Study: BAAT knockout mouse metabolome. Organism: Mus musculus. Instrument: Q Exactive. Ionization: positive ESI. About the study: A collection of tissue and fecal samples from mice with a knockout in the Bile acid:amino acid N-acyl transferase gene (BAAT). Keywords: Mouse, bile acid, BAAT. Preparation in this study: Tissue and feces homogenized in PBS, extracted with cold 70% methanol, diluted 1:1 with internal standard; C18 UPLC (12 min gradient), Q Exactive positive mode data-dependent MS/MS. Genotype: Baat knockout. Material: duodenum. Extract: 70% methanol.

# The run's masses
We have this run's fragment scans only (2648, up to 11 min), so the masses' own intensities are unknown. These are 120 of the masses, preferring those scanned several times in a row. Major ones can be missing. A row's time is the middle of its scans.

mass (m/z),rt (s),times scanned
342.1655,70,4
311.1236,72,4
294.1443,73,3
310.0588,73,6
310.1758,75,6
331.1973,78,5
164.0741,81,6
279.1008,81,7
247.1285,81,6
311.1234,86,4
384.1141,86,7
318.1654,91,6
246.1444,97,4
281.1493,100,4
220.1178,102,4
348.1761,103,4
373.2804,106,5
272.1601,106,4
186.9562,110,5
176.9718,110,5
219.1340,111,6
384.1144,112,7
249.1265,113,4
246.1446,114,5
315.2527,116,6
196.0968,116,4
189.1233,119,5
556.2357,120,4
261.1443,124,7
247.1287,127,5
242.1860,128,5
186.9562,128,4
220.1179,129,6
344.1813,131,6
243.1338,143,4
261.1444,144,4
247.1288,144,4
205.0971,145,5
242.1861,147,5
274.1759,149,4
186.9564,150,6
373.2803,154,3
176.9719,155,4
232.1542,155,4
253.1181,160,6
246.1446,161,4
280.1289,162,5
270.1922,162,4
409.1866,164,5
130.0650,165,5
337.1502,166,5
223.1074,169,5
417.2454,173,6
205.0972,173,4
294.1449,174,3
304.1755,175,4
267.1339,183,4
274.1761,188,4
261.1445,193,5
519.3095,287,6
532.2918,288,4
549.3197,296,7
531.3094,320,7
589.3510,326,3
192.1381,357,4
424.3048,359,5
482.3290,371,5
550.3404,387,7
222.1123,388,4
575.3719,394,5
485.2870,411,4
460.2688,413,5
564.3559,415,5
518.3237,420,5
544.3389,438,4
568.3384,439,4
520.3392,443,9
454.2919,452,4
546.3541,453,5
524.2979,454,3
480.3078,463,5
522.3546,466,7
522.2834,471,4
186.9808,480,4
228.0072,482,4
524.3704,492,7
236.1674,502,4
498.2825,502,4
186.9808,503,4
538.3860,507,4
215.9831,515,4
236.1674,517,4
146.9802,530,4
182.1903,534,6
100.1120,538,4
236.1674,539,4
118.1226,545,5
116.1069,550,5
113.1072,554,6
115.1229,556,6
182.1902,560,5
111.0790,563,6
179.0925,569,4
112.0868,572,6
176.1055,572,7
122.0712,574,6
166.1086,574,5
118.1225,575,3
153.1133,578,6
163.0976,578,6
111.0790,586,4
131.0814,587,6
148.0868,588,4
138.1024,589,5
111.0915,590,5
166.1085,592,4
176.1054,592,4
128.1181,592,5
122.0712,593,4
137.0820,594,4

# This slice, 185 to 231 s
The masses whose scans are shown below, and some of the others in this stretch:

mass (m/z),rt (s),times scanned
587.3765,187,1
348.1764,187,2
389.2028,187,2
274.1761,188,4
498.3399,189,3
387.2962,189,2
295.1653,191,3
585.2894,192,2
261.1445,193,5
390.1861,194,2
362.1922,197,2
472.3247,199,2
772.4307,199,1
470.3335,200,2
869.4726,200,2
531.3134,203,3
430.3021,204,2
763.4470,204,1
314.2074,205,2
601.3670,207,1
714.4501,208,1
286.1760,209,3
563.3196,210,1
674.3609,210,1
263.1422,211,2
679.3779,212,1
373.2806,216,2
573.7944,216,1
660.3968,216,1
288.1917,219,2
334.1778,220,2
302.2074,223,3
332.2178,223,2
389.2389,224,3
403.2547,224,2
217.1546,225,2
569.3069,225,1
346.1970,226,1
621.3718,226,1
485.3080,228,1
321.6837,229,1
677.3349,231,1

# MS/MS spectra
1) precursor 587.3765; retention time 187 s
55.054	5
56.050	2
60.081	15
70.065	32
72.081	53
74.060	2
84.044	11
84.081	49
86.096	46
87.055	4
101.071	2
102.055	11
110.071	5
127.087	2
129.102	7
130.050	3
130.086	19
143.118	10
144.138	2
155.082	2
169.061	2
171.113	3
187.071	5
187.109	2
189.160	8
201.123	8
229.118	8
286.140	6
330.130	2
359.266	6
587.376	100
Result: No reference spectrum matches. Ranked ion formulas (unconfirmed): C27H51N6O8+, score 0.32. Small ions: 143.118 C7H15N2O+, 130.086 C6H12NO2+, 130.050 C5H8NO3+, 129.102 C6H13N2O+, 110.071 C5H8N3+, 102.055 C4H8NO2+, 87.055 C3H7N2O+, 86.096 C5H12N+, 84.081 C5H10N+, 84.044 C4H6NO+, 72.081 C4H10N+, 70.065 C4H8N+, 60.081 C3H10N+, 55.054 C4H7+. Possible markers: 86.096 (leucine or isoleucine immonium), 84.081 (lysine or pipecolate immonium), 84.044 (glutamate or glutamine fragment).

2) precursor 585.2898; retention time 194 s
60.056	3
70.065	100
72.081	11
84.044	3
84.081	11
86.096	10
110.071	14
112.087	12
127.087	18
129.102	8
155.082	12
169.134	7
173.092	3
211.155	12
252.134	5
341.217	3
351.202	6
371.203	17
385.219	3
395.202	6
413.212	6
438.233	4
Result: C25H41N6O10+; most likely C25H40N6O10 as [M+H]+. No structure assigned. Estimated probability 0.88. Likely class: Polypeptides. A better scan would help confirm this.
Peak assignments:
351.202 C17H27N4O4+
252.134 C12H18N3O3+
211.155 C10H19N4O+
169.134 C9H17N2O+
155.082 C7H11N2O2+
129.102 C6H13N2O+
127.087 C6H11N2O+
112.087 C5H10N3+
110.071 C5H8N3+
86.096 C5H12N+
84.081 C5H10N+
72.081 C4H10N+
70.065 C4H8N+
Structure candidates for C25H40N6O10 [M+H]+, most likely first:
CC(C)C(NC(=O)C1CCCN1C(=O)C1CCCN1C(=O)CN)C(=O)NC(CO)C(=O)NC(CCC(=O)O)C(=O)O (in silico) (17%)
not listed (83%)

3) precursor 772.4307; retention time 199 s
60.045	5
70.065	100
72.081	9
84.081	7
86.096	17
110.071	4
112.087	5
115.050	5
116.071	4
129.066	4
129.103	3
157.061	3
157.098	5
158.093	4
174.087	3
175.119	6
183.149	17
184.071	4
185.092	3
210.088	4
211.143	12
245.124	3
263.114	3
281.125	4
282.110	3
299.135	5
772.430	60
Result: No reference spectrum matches. No confident formula. Small ions: 115.050 C4H7N2O2+, 112.087 C5H10N3+, 86.096 C5H12N+, 84.081 C5H10N+, 72.081 C4H10N+, 70.065 C4H8N+, 60.045 C2H6NO+. Possible markers: 70.065 (proline immonium).

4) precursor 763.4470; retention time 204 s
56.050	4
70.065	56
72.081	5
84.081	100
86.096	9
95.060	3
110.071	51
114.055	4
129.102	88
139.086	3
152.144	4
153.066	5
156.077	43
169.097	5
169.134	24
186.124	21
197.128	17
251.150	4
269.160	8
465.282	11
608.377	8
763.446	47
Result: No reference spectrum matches. No confident formula. Small ions: 169.134 C9H17N2O+, 156.077 C6H10N3O2+, 129.102 C6H13N2O+, 110.071 C5H8N3+, 86.096 C5H12N+, 84.081 C5H10N+, 72.081 C4H10N+, 70.065 C4H8N+. Possible markers: 110.071 (histidine immonium), 84.081 (lysine or pipecolate immonium), 70.065 (proline immonium).

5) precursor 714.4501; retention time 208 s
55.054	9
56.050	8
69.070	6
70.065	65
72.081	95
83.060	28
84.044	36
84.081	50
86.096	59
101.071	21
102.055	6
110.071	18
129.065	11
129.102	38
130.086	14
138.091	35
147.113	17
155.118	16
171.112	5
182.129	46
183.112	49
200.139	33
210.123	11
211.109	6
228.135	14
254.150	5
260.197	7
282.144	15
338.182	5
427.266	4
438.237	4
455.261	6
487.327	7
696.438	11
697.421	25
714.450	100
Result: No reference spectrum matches. Ranked ion formulas (unconfirmed): C34H65N3NaO11+, score 0.54; C36H64N3O11+, score 0.31; C40H64N3O6S+, score 0.14. If right, neutral C34H65N3O11, [M+Na]+. Assuming C34H65N3NaO11+: fragment formulas: 696.438 C34H63N3NaO10+, 487.327 C26H47O8+, 455.261 C22H40NaO8+, 282.144 C13H20N3O4+, 254.150 C12H20N3O3+, 210.123 C10H16N3O2+, 200.139 C9H18N3O2+, 183.112 C9H15N2O2+, 182.129 C9H16N3O+, 171.112 C8H15N2O2+, 155.118 C8H15N2O+, 147.113 C6H15N2O2+, 138.091 C8H12NO+, 130.086 C6H12NO2+, 129.102 C6H13N2O+, 129.065 C5H9N2O2+, 110.071 C5H8N3+, 102.055 C4H8NO2+, 101.071 C4H9N2O+, 86.096 C5H12N+, 84.081 C5H10N+, 84.044 C4H6NO+, 83.060 C4H7N2+, 72.081 C4H10N+, 70.065 C4H8N+, 69.070 C5H9+, 56.050 C3H6N+, 55.054 C4H7+. Losses from the precursor: H2O to 696.438.

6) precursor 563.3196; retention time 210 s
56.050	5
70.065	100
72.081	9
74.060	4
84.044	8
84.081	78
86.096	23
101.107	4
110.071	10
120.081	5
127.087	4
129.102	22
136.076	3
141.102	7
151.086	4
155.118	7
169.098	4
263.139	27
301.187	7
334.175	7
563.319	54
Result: C30H44N4NaO5+; most likely C30H44N4O5 as [M+Na]+. No structure assigned. This ion alone may not settle the call. Estimated probability 0.71.
Peak assignments:
563.319 C30H44N4NaO5+ precursor
334.175 C17H24N3O4+
263.139 C14H19N2O3+
169.098 C8H13N2O2+
155.118 C8H15N2O+
141.102 C7H13N2O+
129.102 C6H13N2O+
120.081 C8H10N+
110.071 C5H8N3+
101.107 C5H13N2+
86.096 C5H12N+
84.081 C5H10N+
84.044 C4H6NO+
72.081 C4H10N+
70.065 C4H8N+
56.050 C3H6N+

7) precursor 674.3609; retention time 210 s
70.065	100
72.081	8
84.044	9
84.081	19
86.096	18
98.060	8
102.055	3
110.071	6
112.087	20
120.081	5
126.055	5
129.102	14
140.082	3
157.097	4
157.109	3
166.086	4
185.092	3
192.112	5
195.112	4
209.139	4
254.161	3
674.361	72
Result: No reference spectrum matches. No confident formula. Small ions: 129.102 C6H13N2O+, 126.055 C6H8NO2+, 112.087 C5H10N3+, 110.071 C5H8N3+, 98.060 C5H8NO+, 86.096 C5H12N+, 84.081 C5H10N+, 84.044 C4H6NO+, 72.081 C4H10N+, 70.065 C4H8N+. Possible markers: 86.096 (leucine or isoleucine immonium), 84.081 (lysine or pipecolate immonium), 70.065 (proline immonium).

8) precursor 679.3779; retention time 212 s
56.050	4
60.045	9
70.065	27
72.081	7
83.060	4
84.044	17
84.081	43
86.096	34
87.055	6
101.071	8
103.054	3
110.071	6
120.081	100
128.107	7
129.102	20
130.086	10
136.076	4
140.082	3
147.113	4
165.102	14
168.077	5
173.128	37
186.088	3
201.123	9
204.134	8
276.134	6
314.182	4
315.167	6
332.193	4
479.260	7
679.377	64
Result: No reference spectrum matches. Ranked ion formulas (unconfirmed): C35H55N2O11+, score 0.12. Small ions: 173.128 C8H17N2O2+, 165.102 C9H13N2O+, 130.086 C6H12NO2+, 129.102 C6H13N2O+, 128.107 C7H14NO+, 120.081 C8H10N+, 110.071 C5H8N3+, 101.071 C4H9N2O+, 87.055 C3H7N2O+, 86.096 C5H12N+, 84.081 C5H10N+, 84.044 C4H6NO+, 72.081 C4H10N+, 70.065 C4H8N+, 60.045 C2H6NO+. Possible markers: 120.081 (phenylalanine immonium), 86.096 (leucine or isoleucine immonium), 84.081 (lysine or pipecolate immonium).

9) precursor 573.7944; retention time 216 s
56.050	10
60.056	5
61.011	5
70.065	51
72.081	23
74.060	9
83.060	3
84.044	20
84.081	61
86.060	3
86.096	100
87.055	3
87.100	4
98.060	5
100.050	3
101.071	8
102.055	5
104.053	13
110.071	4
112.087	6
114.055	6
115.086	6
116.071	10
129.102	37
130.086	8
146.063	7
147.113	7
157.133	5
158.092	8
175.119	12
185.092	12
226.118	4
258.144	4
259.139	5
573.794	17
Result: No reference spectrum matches. No confident formula. Small ions: 158.092 C6H12N3O2+, 157.133 C8H17N2O+, 147.113 C6H15N2O2+, 130.086 C6H12NO2+, 129.102 C6H13N2O+, 116.071 C5H10NO2+, 115.086 C5H11N2O+, 114.055 C5H8NO2+, 112.087 C5H10N3+, 102.055 C4H8NO2+, 101.071 C4H9N2O+, 98.060 C5H8NO+, 86.096 C5H12N+, 84.081 C5H10N+, 84.044 C4H6NO+, 74.060 C3H8NO+, 72.081 C4H10N+, 70.065 C4H8N+, 56.050 C3H6N+. Possible markers: 86.096 (leucine or isoleucine immonium), 84.081 (lysine or pipecolate immonium), 84.044 (glutamate or glutamine fragment).

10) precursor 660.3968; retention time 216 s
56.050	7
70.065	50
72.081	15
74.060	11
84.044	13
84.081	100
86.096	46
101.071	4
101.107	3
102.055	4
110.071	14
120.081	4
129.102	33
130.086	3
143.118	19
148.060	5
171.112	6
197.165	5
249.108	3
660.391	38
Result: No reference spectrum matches. No confident formula. Small ions: 171.112 C8H15N2O2+, 143.118 C7H15N2O+, 129.102 C6H13N2O+, 110.071 C5H8N3+, 86.096 C5H12N+, 84.081 C5H10N+, 84.044 C4H6NO+, 74.060 C3H8NO+, 72.081 C4H10N+, 70.065 C4H8N+, 56.050 C3H6N+. Possible markers: 86.096 (leucine or isoleucine immonium), 84.081 (lysine or pipecolate immonium), 70.065 (proline immonium).

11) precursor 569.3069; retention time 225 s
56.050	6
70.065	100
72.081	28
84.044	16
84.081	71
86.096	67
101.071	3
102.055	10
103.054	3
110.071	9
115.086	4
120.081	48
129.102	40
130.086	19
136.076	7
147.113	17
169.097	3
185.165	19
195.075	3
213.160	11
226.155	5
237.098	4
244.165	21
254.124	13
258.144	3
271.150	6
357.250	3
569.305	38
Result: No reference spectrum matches. Ranked ion formulas (unconfirmed): C29H41N6O6+, score 0.15. Small ions: 147.113 C6H15N2O2+, 136.076 C8H10NO+, 130.086 C6H12NO2+, 129.102 C6H13N2O+, 120.081 C8H10N+, 110.071 C5H8N3+, 102.055 C4H8NO2+, 86.096 C5H12N+, 84.081 C5H10N+, 84.044 C4H6NO+, 72.081 C4H10N+, 70.065 C4H8N+, 56.050 C3H6N+. Possible markers: 120.081 (phenylalanine immonium), 86.096 (leucine or isoleucine immonium), 84.081 (lysine or pipecolate immonium).

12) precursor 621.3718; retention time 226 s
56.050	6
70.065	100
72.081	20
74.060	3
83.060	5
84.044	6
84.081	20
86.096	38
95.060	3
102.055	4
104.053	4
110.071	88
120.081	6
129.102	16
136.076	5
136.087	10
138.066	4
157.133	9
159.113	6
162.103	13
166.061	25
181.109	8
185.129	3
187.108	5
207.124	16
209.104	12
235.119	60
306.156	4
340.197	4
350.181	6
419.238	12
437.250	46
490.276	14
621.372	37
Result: C29H49N8O7+; most likely C29H48N8O7 as [M+H]+. No structure assigned. Estimated probability 0.98. Likely class: Polypeptides.
Peak assignments:
621.372 C29H49N8O7+ precursor
490.276 C23H36N7O5+ loss of C6H13NO2
437.250 C20H33N6O5+ loss of C9H16N2O2
419.238 C17H33N5O7+•
350.181 C16H24N5O4+
306.156 C14H20N5O3+
235.119 C11H15N4O2+
209.104 C9H13N4O2+
207.124 C10H15N4O+
187.108 C8H15N2O3+
181.109 C8H13N4O+
166.061 C7H8N3O2+
162.103 C9H12N3+
159.113 C7H15N2O2+
157.133 C8H17N2O+
138.066 C6H8N3O+
136.087 C7H10N3+
136.076 C8H10NO+
129.102 C6H13N2O+
120.081 C8H10N+
110.071 C5H8N3+
86.096 C5H12N+
84.081 C5H10N+
84.044 C4H6NO+
83.060 C4H7N2+
72.081 C4H10N+
70.065 C4H8N+
56.050 C3H6N+

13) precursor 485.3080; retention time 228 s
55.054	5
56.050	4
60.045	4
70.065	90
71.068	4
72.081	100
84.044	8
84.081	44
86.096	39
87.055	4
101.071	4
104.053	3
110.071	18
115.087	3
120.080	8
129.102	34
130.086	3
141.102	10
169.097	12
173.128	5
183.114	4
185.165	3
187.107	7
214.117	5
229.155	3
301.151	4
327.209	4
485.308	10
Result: Ion formula probably C22H41N6O6+. This ion alone may not settle the call. Estimated probability 0.55.
Peak assignments:
485.308 C22H41N6O6+ precursor
301.151 C12H21N4O5+ loss of C10H20N2O
187.107 C8H15N2O3+
183.114 C9H15N2O2+
173.128 C8H17N2O2+
169.097 C8H13N2O2+
141.102 C7H13N2O+
129.102 C6H13N2O+
120.080 C8H10N+
110.071 C5H8N3+
101.071 C4H9N2O+
87.055 C3H7N2O+
86.096 C5H12N+
84.081 C5H10N+
84.044 C4H6NO+
72.081 C4H10N+
70.065 C4H8N+
60.045 C2H6NO+
56.050 C3H6N+
55.054 C4H7+

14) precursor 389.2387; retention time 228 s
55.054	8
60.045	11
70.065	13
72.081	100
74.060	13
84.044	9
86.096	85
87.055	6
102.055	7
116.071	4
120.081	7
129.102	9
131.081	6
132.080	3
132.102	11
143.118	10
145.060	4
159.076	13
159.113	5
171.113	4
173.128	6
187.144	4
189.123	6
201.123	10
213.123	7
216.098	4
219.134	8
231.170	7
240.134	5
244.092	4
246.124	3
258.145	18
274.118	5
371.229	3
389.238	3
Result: C17H33N4O6+; most likely C17H32N4O6 as [M+H]+. No structure assigned. Estimated probability 0.98.
Peak assignments:
389.238 C17H33N4O6+ precursor
258.145 C11H20N3O4+ loss of C6H13NO2
244.092 C9H14N3O5+ loss of C8H19NO
240.134 C11H18N3O3+ loss of C6H15NO3
231.170 C11H23N2O3+ loss of C6H10N2O3
219.134 C9H19N2O4+ loss of C8H14N2O2
216.098 C8H14N3O4+ loss of C9H19NO2
213.123 C10H17N2O3+ loss of C7H16N2O3
201.123 C9H17N2O3+ loss of C8H16N2O3
189.123 C8H17N2O3+
187.144 C9H19N2O2+
173.128 C8H17N2O2+
159.113 C7H15N2O2+
159.076 C6H11N2O3+
145.060 C5H9N2O3+
143.118 C7H15N2O+
132.102 C6H14NO2+
131.081 C5H11N2O2+
129.102 C6H13N2O+
120.081 C8H10N+
102.055 C4H8NO2+
87.055 C3H7N2O+
86.096 C5H12N+
84.044 C4H6NO+
74.060 C3H8NO+
72.081 C4H10N+
70.065 C4H8N+
60.045 C2H6NO+
55.054 C4H7+

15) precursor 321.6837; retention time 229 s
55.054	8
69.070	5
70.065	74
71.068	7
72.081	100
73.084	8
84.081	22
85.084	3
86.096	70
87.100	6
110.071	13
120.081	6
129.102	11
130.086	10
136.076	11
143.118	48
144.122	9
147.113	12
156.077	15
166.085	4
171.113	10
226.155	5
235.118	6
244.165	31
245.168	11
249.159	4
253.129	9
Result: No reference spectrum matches. No confident formula. Small ions: 120.081 C8H10N+, 110.071 C5H8N3+, 86.096 C5H12N+, 84.081 C5H10N+, 72.081 C4H10N+, 70.065 C4H8N+, 69.070 C5H9+, 55.054 C4H7+. Possible markers: 86.096 (leucine or isoleucine immonium), 84.081 (lysine or pipecolate immonium), 70.065 (proline immonium).

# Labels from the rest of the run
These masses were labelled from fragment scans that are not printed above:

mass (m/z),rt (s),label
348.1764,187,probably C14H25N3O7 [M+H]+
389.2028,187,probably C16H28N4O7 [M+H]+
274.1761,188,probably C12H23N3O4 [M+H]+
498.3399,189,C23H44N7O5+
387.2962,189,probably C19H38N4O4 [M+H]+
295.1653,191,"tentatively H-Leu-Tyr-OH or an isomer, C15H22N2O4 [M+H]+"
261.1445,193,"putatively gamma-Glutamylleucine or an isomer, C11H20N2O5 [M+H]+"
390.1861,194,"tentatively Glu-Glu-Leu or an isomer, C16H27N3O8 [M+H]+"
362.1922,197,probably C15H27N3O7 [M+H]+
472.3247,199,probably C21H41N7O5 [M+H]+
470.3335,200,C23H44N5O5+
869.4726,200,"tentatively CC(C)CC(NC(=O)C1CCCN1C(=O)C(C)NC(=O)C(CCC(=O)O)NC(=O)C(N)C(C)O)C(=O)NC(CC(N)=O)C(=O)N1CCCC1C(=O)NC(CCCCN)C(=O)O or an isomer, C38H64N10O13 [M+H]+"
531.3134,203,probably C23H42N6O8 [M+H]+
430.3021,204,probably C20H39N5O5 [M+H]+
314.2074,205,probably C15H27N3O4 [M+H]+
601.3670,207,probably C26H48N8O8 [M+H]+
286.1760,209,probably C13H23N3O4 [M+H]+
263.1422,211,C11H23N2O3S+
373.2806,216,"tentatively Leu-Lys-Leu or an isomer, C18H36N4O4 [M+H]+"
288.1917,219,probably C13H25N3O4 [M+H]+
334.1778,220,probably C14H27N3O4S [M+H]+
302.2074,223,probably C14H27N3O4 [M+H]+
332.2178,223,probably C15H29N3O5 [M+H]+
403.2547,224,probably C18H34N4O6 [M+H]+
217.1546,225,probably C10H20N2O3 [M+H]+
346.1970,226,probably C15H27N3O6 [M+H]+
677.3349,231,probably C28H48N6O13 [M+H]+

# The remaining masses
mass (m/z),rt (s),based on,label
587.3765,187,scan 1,unknown
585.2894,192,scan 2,probably C25H40N6O10 [M+H]+
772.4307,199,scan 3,unknown
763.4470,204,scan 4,unknown
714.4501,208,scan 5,unknown
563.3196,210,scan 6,probably C30H44N4O5 [M+Na]+
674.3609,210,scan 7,unknown
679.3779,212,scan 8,unknown
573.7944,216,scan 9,unknown
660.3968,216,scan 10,unknown
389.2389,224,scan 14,probably C17H32N4O6 [M+H]+
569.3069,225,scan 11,unknown
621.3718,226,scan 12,probably C29H48N8O7 [M+H]+
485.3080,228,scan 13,tentatively C22H41N6O6+
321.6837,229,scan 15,unknown